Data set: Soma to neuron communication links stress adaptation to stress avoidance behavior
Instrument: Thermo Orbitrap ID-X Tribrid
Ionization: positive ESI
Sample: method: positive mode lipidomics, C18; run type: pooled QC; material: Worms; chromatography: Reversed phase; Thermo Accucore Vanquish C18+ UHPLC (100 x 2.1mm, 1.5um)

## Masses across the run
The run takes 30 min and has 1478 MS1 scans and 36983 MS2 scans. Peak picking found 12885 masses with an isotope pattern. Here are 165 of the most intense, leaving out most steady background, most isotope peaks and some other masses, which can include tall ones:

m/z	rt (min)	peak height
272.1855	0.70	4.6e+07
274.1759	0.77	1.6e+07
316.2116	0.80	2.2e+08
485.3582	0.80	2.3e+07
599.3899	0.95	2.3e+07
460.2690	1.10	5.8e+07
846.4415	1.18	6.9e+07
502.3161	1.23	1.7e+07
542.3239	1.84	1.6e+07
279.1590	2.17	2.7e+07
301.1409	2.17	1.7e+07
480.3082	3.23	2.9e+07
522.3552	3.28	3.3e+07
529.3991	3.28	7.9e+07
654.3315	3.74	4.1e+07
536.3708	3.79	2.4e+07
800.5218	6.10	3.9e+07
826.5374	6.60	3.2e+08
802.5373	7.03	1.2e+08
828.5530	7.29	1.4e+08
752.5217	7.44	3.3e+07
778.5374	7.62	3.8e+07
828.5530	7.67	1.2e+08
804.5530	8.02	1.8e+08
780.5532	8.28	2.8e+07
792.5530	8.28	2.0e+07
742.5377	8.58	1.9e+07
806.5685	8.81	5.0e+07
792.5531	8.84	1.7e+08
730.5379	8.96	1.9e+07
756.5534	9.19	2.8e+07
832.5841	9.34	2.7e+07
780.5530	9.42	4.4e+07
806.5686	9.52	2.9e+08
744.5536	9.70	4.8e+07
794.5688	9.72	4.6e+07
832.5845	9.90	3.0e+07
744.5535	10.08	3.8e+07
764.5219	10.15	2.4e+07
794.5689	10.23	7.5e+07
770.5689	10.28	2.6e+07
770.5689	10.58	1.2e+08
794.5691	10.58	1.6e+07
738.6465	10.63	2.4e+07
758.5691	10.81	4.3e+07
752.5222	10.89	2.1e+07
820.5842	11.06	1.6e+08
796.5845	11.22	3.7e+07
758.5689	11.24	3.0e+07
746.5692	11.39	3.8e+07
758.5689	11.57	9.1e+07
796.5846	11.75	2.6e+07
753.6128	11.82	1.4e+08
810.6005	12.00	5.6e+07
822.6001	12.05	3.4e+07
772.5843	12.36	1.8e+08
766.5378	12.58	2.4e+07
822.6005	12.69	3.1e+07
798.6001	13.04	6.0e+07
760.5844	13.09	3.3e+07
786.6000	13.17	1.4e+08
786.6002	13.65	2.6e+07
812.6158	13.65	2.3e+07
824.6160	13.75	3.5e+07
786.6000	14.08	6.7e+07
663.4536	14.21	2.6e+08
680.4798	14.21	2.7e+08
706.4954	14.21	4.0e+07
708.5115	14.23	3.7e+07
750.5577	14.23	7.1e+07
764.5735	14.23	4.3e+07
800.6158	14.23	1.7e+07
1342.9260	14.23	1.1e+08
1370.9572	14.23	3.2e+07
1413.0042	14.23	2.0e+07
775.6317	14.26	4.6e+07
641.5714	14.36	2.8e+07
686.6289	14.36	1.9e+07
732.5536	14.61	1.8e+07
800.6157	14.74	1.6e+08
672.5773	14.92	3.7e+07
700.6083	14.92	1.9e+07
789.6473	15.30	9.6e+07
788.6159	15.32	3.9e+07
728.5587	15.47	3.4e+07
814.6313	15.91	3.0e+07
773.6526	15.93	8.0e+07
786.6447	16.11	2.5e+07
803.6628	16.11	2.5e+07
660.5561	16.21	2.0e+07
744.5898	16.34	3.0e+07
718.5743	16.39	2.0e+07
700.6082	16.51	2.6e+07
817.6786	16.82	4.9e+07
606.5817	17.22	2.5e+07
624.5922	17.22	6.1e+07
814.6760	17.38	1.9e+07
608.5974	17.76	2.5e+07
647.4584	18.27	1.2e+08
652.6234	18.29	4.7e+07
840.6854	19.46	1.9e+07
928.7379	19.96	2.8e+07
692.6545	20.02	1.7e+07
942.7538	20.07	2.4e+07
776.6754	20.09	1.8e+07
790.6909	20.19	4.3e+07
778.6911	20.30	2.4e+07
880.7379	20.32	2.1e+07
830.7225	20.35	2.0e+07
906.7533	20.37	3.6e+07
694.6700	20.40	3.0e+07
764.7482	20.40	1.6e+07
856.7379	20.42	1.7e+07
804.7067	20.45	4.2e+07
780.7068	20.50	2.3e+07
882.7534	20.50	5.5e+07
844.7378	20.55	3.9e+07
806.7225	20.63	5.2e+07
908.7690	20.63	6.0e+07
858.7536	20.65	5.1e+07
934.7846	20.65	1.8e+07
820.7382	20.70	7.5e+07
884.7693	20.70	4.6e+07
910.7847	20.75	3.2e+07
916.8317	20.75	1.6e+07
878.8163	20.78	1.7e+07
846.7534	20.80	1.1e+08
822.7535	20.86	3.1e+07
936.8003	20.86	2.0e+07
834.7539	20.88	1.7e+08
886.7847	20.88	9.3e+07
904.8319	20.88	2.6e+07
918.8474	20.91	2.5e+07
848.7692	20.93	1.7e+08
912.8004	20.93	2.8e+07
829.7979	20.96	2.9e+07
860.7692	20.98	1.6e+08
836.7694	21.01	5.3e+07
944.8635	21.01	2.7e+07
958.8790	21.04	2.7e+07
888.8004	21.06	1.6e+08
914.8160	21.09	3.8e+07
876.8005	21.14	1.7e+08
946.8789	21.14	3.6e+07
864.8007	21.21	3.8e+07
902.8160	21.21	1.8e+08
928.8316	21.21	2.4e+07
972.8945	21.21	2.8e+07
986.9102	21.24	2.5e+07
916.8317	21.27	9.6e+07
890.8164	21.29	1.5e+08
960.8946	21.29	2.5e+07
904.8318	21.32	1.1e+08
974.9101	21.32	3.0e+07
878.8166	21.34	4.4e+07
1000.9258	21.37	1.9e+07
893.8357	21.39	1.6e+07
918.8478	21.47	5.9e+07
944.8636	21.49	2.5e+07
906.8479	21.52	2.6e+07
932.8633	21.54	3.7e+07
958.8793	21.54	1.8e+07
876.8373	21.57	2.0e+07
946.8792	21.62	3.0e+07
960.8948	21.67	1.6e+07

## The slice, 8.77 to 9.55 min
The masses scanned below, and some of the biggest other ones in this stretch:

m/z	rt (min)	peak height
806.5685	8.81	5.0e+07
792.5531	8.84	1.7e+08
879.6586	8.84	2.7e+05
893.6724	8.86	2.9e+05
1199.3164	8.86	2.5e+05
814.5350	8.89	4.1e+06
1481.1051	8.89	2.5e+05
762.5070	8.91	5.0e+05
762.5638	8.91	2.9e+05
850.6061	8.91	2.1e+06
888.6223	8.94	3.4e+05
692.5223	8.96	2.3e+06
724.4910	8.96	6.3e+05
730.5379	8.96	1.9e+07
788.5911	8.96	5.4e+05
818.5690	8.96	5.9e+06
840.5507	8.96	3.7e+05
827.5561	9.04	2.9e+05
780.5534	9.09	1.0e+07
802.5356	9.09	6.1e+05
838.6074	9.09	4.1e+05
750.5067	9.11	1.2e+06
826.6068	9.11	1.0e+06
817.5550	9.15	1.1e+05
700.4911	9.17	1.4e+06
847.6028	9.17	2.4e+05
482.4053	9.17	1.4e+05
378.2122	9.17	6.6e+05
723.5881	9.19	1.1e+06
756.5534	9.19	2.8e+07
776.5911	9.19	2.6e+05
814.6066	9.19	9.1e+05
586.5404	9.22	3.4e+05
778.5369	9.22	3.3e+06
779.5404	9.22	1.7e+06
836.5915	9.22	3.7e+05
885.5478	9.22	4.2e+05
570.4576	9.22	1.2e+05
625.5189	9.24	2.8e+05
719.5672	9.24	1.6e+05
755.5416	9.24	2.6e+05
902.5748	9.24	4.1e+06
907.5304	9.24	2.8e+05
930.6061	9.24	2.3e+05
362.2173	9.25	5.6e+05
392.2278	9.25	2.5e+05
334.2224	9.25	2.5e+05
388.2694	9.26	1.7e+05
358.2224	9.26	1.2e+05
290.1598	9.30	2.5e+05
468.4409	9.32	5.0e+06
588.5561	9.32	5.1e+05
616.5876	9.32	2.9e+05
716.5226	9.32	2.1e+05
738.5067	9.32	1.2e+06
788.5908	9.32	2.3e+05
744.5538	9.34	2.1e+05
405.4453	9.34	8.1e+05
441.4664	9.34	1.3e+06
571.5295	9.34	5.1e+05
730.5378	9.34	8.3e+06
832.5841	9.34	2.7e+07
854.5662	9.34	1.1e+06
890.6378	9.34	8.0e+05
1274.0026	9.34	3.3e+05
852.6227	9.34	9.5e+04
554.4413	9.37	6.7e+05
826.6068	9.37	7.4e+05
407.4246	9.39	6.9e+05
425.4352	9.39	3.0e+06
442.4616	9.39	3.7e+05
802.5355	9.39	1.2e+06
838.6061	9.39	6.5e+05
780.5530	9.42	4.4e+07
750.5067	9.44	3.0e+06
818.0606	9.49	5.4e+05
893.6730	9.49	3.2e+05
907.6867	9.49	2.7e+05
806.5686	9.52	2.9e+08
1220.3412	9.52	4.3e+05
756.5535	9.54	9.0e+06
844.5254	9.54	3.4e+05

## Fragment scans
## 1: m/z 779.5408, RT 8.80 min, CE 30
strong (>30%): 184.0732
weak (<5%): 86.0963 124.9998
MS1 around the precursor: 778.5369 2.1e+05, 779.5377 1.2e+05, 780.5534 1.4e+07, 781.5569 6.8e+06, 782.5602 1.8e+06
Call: Probably PC 36:6, C44H76NO8P, as [M+H]+. The selected precursor is its M+1 isotope peak.

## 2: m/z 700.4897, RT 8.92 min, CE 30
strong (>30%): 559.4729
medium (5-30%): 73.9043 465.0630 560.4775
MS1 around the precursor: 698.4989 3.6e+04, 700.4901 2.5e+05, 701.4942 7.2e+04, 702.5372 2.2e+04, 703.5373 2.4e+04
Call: Likely formula C38H70NO8P ([M+H]+, ion C38H71NO8P+).

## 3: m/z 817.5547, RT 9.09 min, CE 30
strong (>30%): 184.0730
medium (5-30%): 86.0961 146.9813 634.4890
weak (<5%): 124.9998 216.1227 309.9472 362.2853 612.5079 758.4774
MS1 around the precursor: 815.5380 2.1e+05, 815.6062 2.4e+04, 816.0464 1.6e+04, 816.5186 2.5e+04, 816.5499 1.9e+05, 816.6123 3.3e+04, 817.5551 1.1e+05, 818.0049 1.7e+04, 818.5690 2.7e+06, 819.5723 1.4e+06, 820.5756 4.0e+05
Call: Tentative composition C45H80NNaO8P+. Class: Glycerophospholipids. The selected precursor is its M+1 isotope peak.

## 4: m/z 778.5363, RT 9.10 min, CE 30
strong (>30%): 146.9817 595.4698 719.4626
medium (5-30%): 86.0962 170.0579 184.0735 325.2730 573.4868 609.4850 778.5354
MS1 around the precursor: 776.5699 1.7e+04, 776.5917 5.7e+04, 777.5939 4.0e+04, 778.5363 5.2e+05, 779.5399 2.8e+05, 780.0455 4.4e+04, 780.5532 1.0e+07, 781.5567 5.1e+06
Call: Likely formula C42H78NO8P ([M+Na]+, ion C42H78NNaO8P+). This scan alone may not settle the call.
Fragment ions:
86.0962 C5H12N+
146.9817 C2H5NaO4P+
325.2730 C20H37O3+
573.4868 C37H65O4+
719.4626 C39H69NaO8P+ (loss of C3H9N)
778.5354 precursor

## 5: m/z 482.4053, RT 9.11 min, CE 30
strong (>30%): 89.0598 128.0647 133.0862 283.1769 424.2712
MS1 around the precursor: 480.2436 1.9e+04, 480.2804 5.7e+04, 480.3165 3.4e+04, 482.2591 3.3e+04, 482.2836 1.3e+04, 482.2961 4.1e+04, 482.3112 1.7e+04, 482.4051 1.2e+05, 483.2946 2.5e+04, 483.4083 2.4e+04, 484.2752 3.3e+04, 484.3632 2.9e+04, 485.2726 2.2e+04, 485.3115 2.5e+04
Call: Likely formula C25H52O7 ([M+NH4]+, ion C25H56NO7+). This scan alone may not settle the call.
Chance of each structure for C25H52O7 [M+NH4]+:
0.25 CCCCCCCCCCCCCOCCOCCOCCOCCOCCOCCO
0.05 CCCCCCCCCCCC(C)OCCOCCOCCOCCOCCOCCO (in silico)
0.70 not listed

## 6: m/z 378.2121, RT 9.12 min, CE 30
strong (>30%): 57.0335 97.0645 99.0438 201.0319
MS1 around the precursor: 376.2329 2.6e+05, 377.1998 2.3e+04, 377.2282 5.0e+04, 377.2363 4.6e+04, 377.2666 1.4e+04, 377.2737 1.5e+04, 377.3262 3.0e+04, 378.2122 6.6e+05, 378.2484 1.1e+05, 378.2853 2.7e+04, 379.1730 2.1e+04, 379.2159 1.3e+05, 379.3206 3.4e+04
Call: Likely formula C17H28O8 ([M+NH4]+, ion C17H32NO8+). This scan alone may not settle the call.
Fragment ions:
57.0335 C3H5O+
97.0645 C6H9O+
99.0438 C5H7O2+
Chance of each structure for C17H28O8 [M+NH4]+:
0.34 C(OCC(COCC1CO1)(COCC1CO1)COCC1CO1)C1CO1
0.05 CCC(=O)OCC(COC(=O)CC)(COC(=O)CC)COC(=O)CC
0.61 not listed

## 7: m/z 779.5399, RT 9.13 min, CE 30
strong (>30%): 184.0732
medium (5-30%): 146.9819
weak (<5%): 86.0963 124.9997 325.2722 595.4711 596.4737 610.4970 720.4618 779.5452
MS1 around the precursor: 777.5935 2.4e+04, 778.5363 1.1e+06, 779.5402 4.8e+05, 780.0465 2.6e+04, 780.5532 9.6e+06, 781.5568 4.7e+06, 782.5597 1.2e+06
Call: Tentative composition C42H78NNaO8P+. The selected precursor is its M+1 isotope peak.

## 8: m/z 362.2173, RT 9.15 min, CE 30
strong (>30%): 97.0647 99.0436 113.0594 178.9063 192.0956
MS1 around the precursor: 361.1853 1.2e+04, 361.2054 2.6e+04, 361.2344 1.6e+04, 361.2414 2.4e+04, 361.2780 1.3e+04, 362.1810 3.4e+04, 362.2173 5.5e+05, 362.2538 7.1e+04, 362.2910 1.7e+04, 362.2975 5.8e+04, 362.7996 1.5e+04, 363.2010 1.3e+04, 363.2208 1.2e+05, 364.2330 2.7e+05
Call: Tentative composition C17H32NO7+. This scan alone may not settle the call.
Fragment ions:
97.0647 C6H9O+
99.0436 C5H7O2+
113.0594 C6H9O2+
Chance of each structure for C17H28O7 [M+NH4]+:
0.19 [6-oxo-6-(2-prop-2-enoyloxyethoxy)hexyl] 6-hydroxyhexanoate, C=CC(=O)OCCOC(=O)CCCCCOC(=O)CCCCCO
0.81 not listed

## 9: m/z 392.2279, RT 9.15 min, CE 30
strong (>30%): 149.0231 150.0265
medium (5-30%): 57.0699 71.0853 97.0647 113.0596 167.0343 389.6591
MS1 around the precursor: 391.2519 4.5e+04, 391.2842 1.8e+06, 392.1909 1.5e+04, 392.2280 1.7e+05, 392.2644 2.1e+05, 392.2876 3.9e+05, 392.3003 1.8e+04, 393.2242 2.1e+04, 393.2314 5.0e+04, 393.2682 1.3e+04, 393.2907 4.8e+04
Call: Tentative composition C18H34NO8+. This spectrum alone may not be enough to confirm it. The spectrum may be mixed.
Fragment ions:
57.0699 C4H9+
71.0853 C5H11+
97.0647 C6H9O+
113.0596 C6H9O2+
149.0231 C8H5O3+
167.0343 C8H7O4+

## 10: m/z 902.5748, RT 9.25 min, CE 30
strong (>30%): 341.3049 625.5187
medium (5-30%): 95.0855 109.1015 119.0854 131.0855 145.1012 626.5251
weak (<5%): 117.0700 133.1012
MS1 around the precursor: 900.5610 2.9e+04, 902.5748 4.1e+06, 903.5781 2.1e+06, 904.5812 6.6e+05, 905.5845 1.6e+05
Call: phosphatidylinositol; PI 38:5; C47H81O13P; [M+NH4]+.
Fragment ions:
95.0855 C7H11+
109.1015 C8H13+
117.0700 C9H9+
119.0854 C9H11+
131.0855 C10H11+
133.1012 C10H13+
145.1012 C11H13+
341.3049 C21H41O3+
625.5187 C41H69O4+
626.5251 C37H73NO4P+

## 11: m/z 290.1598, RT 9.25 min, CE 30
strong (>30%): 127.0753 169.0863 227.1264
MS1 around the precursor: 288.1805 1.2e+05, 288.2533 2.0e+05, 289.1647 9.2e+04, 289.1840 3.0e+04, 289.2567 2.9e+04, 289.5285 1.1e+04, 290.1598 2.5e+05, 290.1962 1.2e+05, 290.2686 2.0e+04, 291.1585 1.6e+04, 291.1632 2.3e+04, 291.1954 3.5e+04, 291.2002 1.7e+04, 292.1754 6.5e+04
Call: Likely formula C13H20O6 ([M+NH4]+, ion C13H24NO6+).
Fragment ions:
127.0753 C7H11O2+
169.0863 C9H13O3+
227.1264 C12H19O4+ (loss of CH5NO2)

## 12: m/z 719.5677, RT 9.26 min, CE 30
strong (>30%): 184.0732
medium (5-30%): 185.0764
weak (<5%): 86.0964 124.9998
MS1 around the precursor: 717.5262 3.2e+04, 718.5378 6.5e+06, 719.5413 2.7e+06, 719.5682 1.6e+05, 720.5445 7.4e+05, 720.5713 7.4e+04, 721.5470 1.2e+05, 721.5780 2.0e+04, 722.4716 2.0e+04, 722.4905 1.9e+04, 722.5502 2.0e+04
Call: Likely formula C39H79N2O7P ([M+H]+, ion C39H80N2O7P+).
Fragment ions:
184.0732 C5H15NO4P+

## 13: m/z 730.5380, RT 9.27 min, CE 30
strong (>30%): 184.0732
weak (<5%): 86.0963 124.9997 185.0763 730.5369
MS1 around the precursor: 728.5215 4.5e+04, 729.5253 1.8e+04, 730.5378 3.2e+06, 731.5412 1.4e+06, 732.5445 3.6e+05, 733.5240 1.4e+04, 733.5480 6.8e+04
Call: Composition C40H77NO8P+; not identified further. Class: Glycerophospholipids.
Fragment ions:
184.0732 C5H15NO4P+
730.5369 precursor

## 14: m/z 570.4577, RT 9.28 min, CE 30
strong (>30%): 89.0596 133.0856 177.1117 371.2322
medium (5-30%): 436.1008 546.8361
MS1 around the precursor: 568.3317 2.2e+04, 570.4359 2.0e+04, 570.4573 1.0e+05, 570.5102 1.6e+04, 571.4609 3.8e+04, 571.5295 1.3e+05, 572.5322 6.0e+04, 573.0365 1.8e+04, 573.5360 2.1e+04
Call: Likely formula C29H60O9 ([M+NH4]+, ion C29H64NO9+).
Fragment ions:
89.0596 C4H9O2+
133.0856 C6H13O3+
177.1117 C8H17O4+
Chance of each structure for C29H60O9 [M+NH4]+:
0.26 CCCCCCCCCCCC(C)OCCOCCOCCOCCOCCOCCOCCOCCO
0.14 CCCCCCCCCCCCCOCCOCCOCCOCCOCCOCCOCCOCCO
0.04 CCCCCCCCCCC(CC)OCCOCCOCCOCCOCCOCCOCCOCCO (in silico)
0.03 CCCCCCC(CCCCCC)OCCOCCOCCOCCOCCOCCOCCOCCO (in silico)
0.53 not listed

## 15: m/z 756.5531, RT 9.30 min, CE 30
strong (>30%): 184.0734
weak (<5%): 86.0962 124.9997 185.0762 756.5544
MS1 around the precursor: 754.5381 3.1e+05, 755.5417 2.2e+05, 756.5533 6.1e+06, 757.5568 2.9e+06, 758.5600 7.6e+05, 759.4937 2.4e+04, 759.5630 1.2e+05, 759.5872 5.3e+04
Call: Elutes with scan 4, and the two masses fit one molecule, C42H78NO8P, as [M+Na]+ there and [M+H]+ here. So this ion is probably C42H79NO8P+.
Fragment ions:
184.0734 C5H15NO4P+
756.5544 precursor

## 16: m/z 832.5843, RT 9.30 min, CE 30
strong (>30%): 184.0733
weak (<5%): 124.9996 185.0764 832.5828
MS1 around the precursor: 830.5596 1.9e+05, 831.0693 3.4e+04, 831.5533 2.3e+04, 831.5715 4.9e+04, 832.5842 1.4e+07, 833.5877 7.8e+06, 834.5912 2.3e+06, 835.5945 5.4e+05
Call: Likely formula C48H82NO8P ([M+H]+, ion C48H83NO8P+).
Fragment ions:
184.0733 C5H15NO4P+
832.5828 precursor

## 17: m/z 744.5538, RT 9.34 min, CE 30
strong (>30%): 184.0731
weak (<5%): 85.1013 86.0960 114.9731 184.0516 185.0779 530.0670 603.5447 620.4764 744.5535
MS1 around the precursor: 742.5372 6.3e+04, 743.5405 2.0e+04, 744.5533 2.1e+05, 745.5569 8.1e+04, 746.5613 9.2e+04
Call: Composition C41H79NO8P+; not identified further. Class: Glycerophospholipids.
Fragment ions:
184.0731 C5H15NO4P+
744.5535 precursor

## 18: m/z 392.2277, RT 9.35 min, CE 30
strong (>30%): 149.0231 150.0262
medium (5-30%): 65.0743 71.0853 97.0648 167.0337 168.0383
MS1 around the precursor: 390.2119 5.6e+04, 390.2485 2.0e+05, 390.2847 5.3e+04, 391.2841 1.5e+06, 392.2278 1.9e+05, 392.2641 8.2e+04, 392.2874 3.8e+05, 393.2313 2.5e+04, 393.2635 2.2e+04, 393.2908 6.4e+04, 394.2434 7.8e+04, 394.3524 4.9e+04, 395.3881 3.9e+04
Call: Tentatively CCC=CCC1C(CC(=O)O)CCC1OC1OC(CO)C(O)C(O)C1O or a related isomer (C18H30O8, [M+NH4]+). This spectrum alone may not be enough to confirm it. The spectrum may be mixed.
Fragment ions:
71.0853 C5H11+
97.0648 C6H9O+
149.0231 C8H5O3+
167.0337 C8H7O4+
Chance of each structure for C18H30O8 [M+NH4]+:
0.27 CCC=CCC1C(CC(=O)O)CCC1OC1OC(CO)C(O)C(O)C1O
0.04 CCC=CCC1CCC(OC2OC(CO)C(O)C(O)C2O)C1CC(=O)O
0.69 not listed

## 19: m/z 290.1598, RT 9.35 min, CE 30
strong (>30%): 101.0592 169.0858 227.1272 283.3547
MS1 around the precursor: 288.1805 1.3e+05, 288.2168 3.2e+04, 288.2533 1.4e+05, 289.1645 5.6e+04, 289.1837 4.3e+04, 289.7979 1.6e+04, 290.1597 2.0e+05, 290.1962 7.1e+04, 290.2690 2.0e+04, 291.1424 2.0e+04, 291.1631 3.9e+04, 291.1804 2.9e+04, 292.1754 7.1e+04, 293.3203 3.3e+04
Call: Tentative composition C13H24NO6+.
Fragment ions:
101.0592 C5H9O2+
169.0858 C9H13O3+
227.1272 C12H19O4+ (loss of CH5NO2)
Chance of each structure for C13H23NO6 [M+H]+:
0.26 diethyl 2-[(2S)-4-methyl-1-nitropentan-2-yl]propanedioate, CCOC(=O)C(C(=O)OCC)C(CC(C)C)C[N+](=O)[O-]
0.74 not listed

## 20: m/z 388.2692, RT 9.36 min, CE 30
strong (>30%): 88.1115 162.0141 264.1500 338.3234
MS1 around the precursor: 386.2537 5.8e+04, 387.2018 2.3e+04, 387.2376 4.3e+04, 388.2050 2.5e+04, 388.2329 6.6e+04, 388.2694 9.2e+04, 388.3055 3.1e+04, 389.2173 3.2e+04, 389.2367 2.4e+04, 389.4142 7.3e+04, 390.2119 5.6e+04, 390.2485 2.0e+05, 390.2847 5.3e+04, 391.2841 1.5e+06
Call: Composition C20H38NO6+; not identified further. Another ion of the same compound would help confirm this. Some main peaks are unassigned, so the spectrum may be mixed. The spectrum may be mixed.

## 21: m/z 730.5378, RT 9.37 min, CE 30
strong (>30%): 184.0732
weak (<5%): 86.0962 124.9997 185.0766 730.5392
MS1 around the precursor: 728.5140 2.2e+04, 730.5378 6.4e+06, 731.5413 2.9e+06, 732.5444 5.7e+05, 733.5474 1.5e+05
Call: Composition C40H77NO8P+; not identified further.
Fragment ions:
184.0732 C5H15NO4P+
730.5392 precursor

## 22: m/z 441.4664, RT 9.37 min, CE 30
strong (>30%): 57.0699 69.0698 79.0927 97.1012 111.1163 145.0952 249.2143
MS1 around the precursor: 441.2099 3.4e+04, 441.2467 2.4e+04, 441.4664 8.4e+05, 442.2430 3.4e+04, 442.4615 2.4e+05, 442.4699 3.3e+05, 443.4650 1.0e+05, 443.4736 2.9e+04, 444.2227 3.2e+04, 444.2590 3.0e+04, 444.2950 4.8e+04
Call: Tentative composition C29H61O2+. This scan alone may not settle the call.
Fragment ions:
57.0699 C4H9+
69.0698 C5H9+
97.1012 C7H13+
111.1163 C8H15+
Chance of each structure for C29H60O2 [M+H]+:
0.13 Erythro-6,8-nonacosanediol, CCCCCCCCCCCCCCCCCCCCCC(O)CC(O)CCCCC
0.07 nonacosane-1,10-diol, CCCCCCCCCCCCCCCCCCCC(O)CCCCCCCCCO
0.80 not listed

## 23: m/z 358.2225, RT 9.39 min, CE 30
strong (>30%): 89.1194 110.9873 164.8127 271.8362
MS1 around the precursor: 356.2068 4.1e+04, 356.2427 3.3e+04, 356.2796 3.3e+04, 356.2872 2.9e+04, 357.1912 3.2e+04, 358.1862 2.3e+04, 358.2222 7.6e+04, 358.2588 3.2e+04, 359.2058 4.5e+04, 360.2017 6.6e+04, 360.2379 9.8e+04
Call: Tentative composition C18H32NO6+. Another ion of the same compound would help confirm this. Some main peaks are unassigned, so the spectrum may be mixed.

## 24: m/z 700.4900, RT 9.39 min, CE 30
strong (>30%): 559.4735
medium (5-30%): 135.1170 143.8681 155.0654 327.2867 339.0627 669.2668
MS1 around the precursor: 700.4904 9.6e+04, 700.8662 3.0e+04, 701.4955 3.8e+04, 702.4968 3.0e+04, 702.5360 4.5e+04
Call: PE 33:3, C38H70NO8P, [M+H]+; phosphatidylethanolamine by its class-specific fragments.
Fragment ions:
135.1170 C10H15+

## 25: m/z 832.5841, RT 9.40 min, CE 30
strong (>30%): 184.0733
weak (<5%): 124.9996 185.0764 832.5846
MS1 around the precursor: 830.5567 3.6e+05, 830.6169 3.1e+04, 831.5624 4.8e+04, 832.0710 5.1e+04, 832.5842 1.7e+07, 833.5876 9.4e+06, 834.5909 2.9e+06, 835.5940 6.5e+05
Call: Likely formula C48H82NO8P ([M+H]+, ion C48H83NO8P+).
Fragment ions:
184.0733 C5H15NO4P+
832.5846 precursor

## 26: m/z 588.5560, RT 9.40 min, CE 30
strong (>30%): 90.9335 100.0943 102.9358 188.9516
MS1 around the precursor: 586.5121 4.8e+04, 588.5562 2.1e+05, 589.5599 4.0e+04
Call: Likely inorganic or metal-containing ion.

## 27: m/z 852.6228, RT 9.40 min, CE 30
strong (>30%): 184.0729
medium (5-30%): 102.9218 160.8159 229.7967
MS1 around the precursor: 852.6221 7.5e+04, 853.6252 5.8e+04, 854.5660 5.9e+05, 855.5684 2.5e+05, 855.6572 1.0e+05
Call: Tentative composition C47H87N3O8P+. Another ion of the same compound would help confirm this.
Fragment ions:
184.0729 C5H15NO4P+

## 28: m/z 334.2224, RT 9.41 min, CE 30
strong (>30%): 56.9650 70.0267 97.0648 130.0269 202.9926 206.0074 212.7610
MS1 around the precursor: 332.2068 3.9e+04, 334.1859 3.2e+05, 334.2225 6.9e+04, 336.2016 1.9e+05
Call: Composition C16H32NO6+; not identified further. This scan alone may not settle the call. Some main peaks are unassigned, so the spectrum may be mixed. The spectrum may be mixed.

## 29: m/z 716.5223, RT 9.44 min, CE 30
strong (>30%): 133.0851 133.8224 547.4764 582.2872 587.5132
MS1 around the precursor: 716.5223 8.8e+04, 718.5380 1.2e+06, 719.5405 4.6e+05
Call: Tentative composition C39H75NO8P+.

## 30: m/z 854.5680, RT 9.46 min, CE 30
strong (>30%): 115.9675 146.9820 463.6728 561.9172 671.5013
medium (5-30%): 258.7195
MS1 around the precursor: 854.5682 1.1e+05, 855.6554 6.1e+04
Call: Elutes with scan 16, and the two masses fit one molecule, C48H82NO8P, as [M+H]+ there and [M+Na]+ here. So this ion is probably C48H82NNaO8P+.
Fragment ions:
146.9820 C2H5NaO4P+

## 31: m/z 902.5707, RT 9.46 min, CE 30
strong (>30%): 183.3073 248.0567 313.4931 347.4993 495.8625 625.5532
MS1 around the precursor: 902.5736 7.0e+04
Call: Tentative composition C45H86NNaO13P+. Another ion of the same compound would help confirm this. Some main peaks are unassigned, so the spectrum may be mixed.

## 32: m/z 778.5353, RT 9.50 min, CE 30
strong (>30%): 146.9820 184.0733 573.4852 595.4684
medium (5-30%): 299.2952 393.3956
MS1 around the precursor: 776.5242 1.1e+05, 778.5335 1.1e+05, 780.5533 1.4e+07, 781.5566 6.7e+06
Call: Tentative composition C42H78NNaO8P+.
Fragment ions:
146.9820 C2H5NaO4P+

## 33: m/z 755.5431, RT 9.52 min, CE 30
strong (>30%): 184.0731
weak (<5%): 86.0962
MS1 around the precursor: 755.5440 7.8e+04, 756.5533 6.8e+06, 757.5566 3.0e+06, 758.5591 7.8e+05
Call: Tentative composition C42H77NO8P+. The selected precursor is its M+1 isotope peak.

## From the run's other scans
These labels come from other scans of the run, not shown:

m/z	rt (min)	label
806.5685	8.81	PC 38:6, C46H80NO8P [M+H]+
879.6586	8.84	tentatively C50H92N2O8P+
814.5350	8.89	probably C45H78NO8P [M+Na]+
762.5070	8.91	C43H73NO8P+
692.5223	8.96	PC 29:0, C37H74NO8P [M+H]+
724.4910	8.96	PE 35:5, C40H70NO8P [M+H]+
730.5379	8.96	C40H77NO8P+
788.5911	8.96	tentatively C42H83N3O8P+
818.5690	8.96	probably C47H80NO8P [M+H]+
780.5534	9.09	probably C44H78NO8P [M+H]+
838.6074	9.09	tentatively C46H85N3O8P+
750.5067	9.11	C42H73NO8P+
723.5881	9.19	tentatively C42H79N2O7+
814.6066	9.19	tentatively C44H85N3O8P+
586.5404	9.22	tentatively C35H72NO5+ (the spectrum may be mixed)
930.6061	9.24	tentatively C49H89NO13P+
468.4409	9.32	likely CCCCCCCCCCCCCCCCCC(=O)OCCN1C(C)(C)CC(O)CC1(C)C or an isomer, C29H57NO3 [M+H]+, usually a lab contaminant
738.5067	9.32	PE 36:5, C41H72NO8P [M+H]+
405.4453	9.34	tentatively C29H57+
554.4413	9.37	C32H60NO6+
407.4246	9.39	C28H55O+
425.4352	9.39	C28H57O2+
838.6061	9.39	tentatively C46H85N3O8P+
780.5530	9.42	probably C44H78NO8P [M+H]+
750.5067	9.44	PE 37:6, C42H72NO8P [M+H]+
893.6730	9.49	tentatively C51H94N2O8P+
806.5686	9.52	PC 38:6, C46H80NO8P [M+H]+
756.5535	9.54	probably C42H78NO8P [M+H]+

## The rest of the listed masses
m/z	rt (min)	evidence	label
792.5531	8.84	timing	probably [M+H]+ of the molecule that gives 814.5350 (C45H78NO8P)
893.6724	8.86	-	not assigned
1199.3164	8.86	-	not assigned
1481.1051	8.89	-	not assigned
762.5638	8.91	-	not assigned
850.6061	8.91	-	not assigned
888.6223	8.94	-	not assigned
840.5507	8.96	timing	probably [M+Na]+ of the molecule that gives 818.5690 (C47H80NO8P)
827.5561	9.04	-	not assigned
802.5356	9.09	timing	probably [M+Na]+ of the molecule that gives 780.5534 (C44H78NO8P)
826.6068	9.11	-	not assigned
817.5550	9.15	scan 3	perhaps an isotope peak of C45H80NNaO8P+
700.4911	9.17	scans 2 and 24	PE 33:3, C38H70NO8P [M+H]+
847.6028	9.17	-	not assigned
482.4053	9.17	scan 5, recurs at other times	probably C25H52O7 [M+NH4]+ (perhaps background, or a peak's tail)
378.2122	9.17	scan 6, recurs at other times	probably C17H28O8 [M+NH4]+ (perhaps background, or a peak's tail)
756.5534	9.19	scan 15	probably C42H78NO8P [M+H]+
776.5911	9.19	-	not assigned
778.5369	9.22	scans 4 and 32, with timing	probably [M+Na]+ of the molecule that gives 756.5534 (C42H78NO8P)
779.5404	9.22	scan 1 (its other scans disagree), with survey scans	probably an isotope peak of 778.5369
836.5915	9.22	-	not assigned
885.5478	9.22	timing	probably [M+H]+ of the molecule that gives 902.5748 (PI 38:5)
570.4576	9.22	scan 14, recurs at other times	probably C29H60O9 [M+NH4]+ (perhaps background, or a peak's tail)
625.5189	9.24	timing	probably an in-source fragment of the molecule that gives 902.5748 (PI 38:5)
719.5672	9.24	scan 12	probably C39H79N2O7P [M+H]+
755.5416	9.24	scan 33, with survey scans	probably an isotope peak of 754.5380
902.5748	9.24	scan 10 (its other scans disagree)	PI 38:5, C47H81O13P [M+NH4]+
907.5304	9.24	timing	probably [M+Na]+ of the molecule that gives 902.5748 (PI 38:5)
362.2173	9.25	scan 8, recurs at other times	tentatively C17H32NO7+ (perhaps background, or a peak's tail)
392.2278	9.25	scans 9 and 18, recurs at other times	tentatively CCC=CCC1C(CC(=O)O)CCC1OC1OC(CO)C(O)C(O)C1O or an isomer, C18H30O8 [M+NH4]+ (the spectrum may be mixed) (perhaps background, or a peak's tail)
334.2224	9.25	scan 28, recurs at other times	probably C16H32NO6+ (the spectrum may be mixed) (perhaps background, or a peak's tail)
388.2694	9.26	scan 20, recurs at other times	probably C20H38NO6+ (the spectrum may be mixed) (perhaps background, or a peak's tail)
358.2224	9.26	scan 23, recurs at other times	tentatively C18H32NO6+ (the spectrum may be mixed) (perhaps background, or a peak's tail)
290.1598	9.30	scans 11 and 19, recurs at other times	probably C13H20O6 [M+NH4]+ (perhaps background, or a peak's tail)
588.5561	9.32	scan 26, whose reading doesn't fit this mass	not assigned
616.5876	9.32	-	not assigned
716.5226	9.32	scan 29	tentatively C39H75NO8P+
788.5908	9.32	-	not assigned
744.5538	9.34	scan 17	C41H79NO8P+
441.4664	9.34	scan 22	tentatively C29H61O2+
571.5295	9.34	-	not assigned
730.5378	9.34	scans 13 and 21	C40H77NO8P+
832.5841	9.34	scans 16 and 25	probably C48H82NO8P [M+H]+
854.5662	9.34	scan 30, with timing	probably [M+Na]+ of the molecule that gives 832.5841 (C48H82NO8P)
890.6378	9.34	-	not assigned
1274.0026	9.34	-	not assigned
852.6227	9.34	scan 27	tentatively C47H87N3O8P+
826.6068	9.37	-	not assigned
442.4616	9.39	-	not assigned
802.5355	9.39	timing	probably [M+Na]+ of the molecule that gives 780.5530 (C44H78NO8P)
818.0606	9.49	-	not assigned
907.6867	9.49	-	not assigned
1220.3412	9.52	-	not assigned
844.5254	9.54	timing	probably [M+K]+ of the molecule that gives 806.5686 (PC 38:6)

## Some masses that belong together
- At 8.89 min, 2 masses probably come from one molecule, C45H78NO8P: 814.5350 [M+Na]+ and 792.5531 [M+H]+.
- At 8.96 min, 2 masses probably come from one molecule, C47H80NO8P: 818.5690 [M+H]+ and 840.5507 [M+Na]+.
- At 9.09 min, 2 masses probably come from one molecule, C44H78NO8P: 780.5534 [M+H]+ and 802.5356 [M+Na]+.
- At 9.19 min, 2 masses probably come from one molecule, C42H78NO8P: 756.5534 [M+H]+ and 778.5369 [M+Na]+.
- At 9.24 min, 4 masses probably come from one molecule, PI 38:5 (C47H81O13P): 902.5748 [M+NH4]+, 885.5478 [M+H]+, 907.5304 [M+Na]+ and 625.5189 fragment.
- At 9.34 min, 2 masses probably come from one molecule, C48H82NO8P: 832.5841 [M+H]+ and 854.5662 [M+Na]+.
- At 9.42 min, 2 masses probably come from one molecule, C44H78NO8P: 780.5530 [M+H]+ and 802.5355 [M+Na]+.
- At 9.52 min, 2 masses probably come from one molecule, PC 38:6 (C46H80NO8P): 806.5686 [M+H]+ and 844.5254 [M+K]+.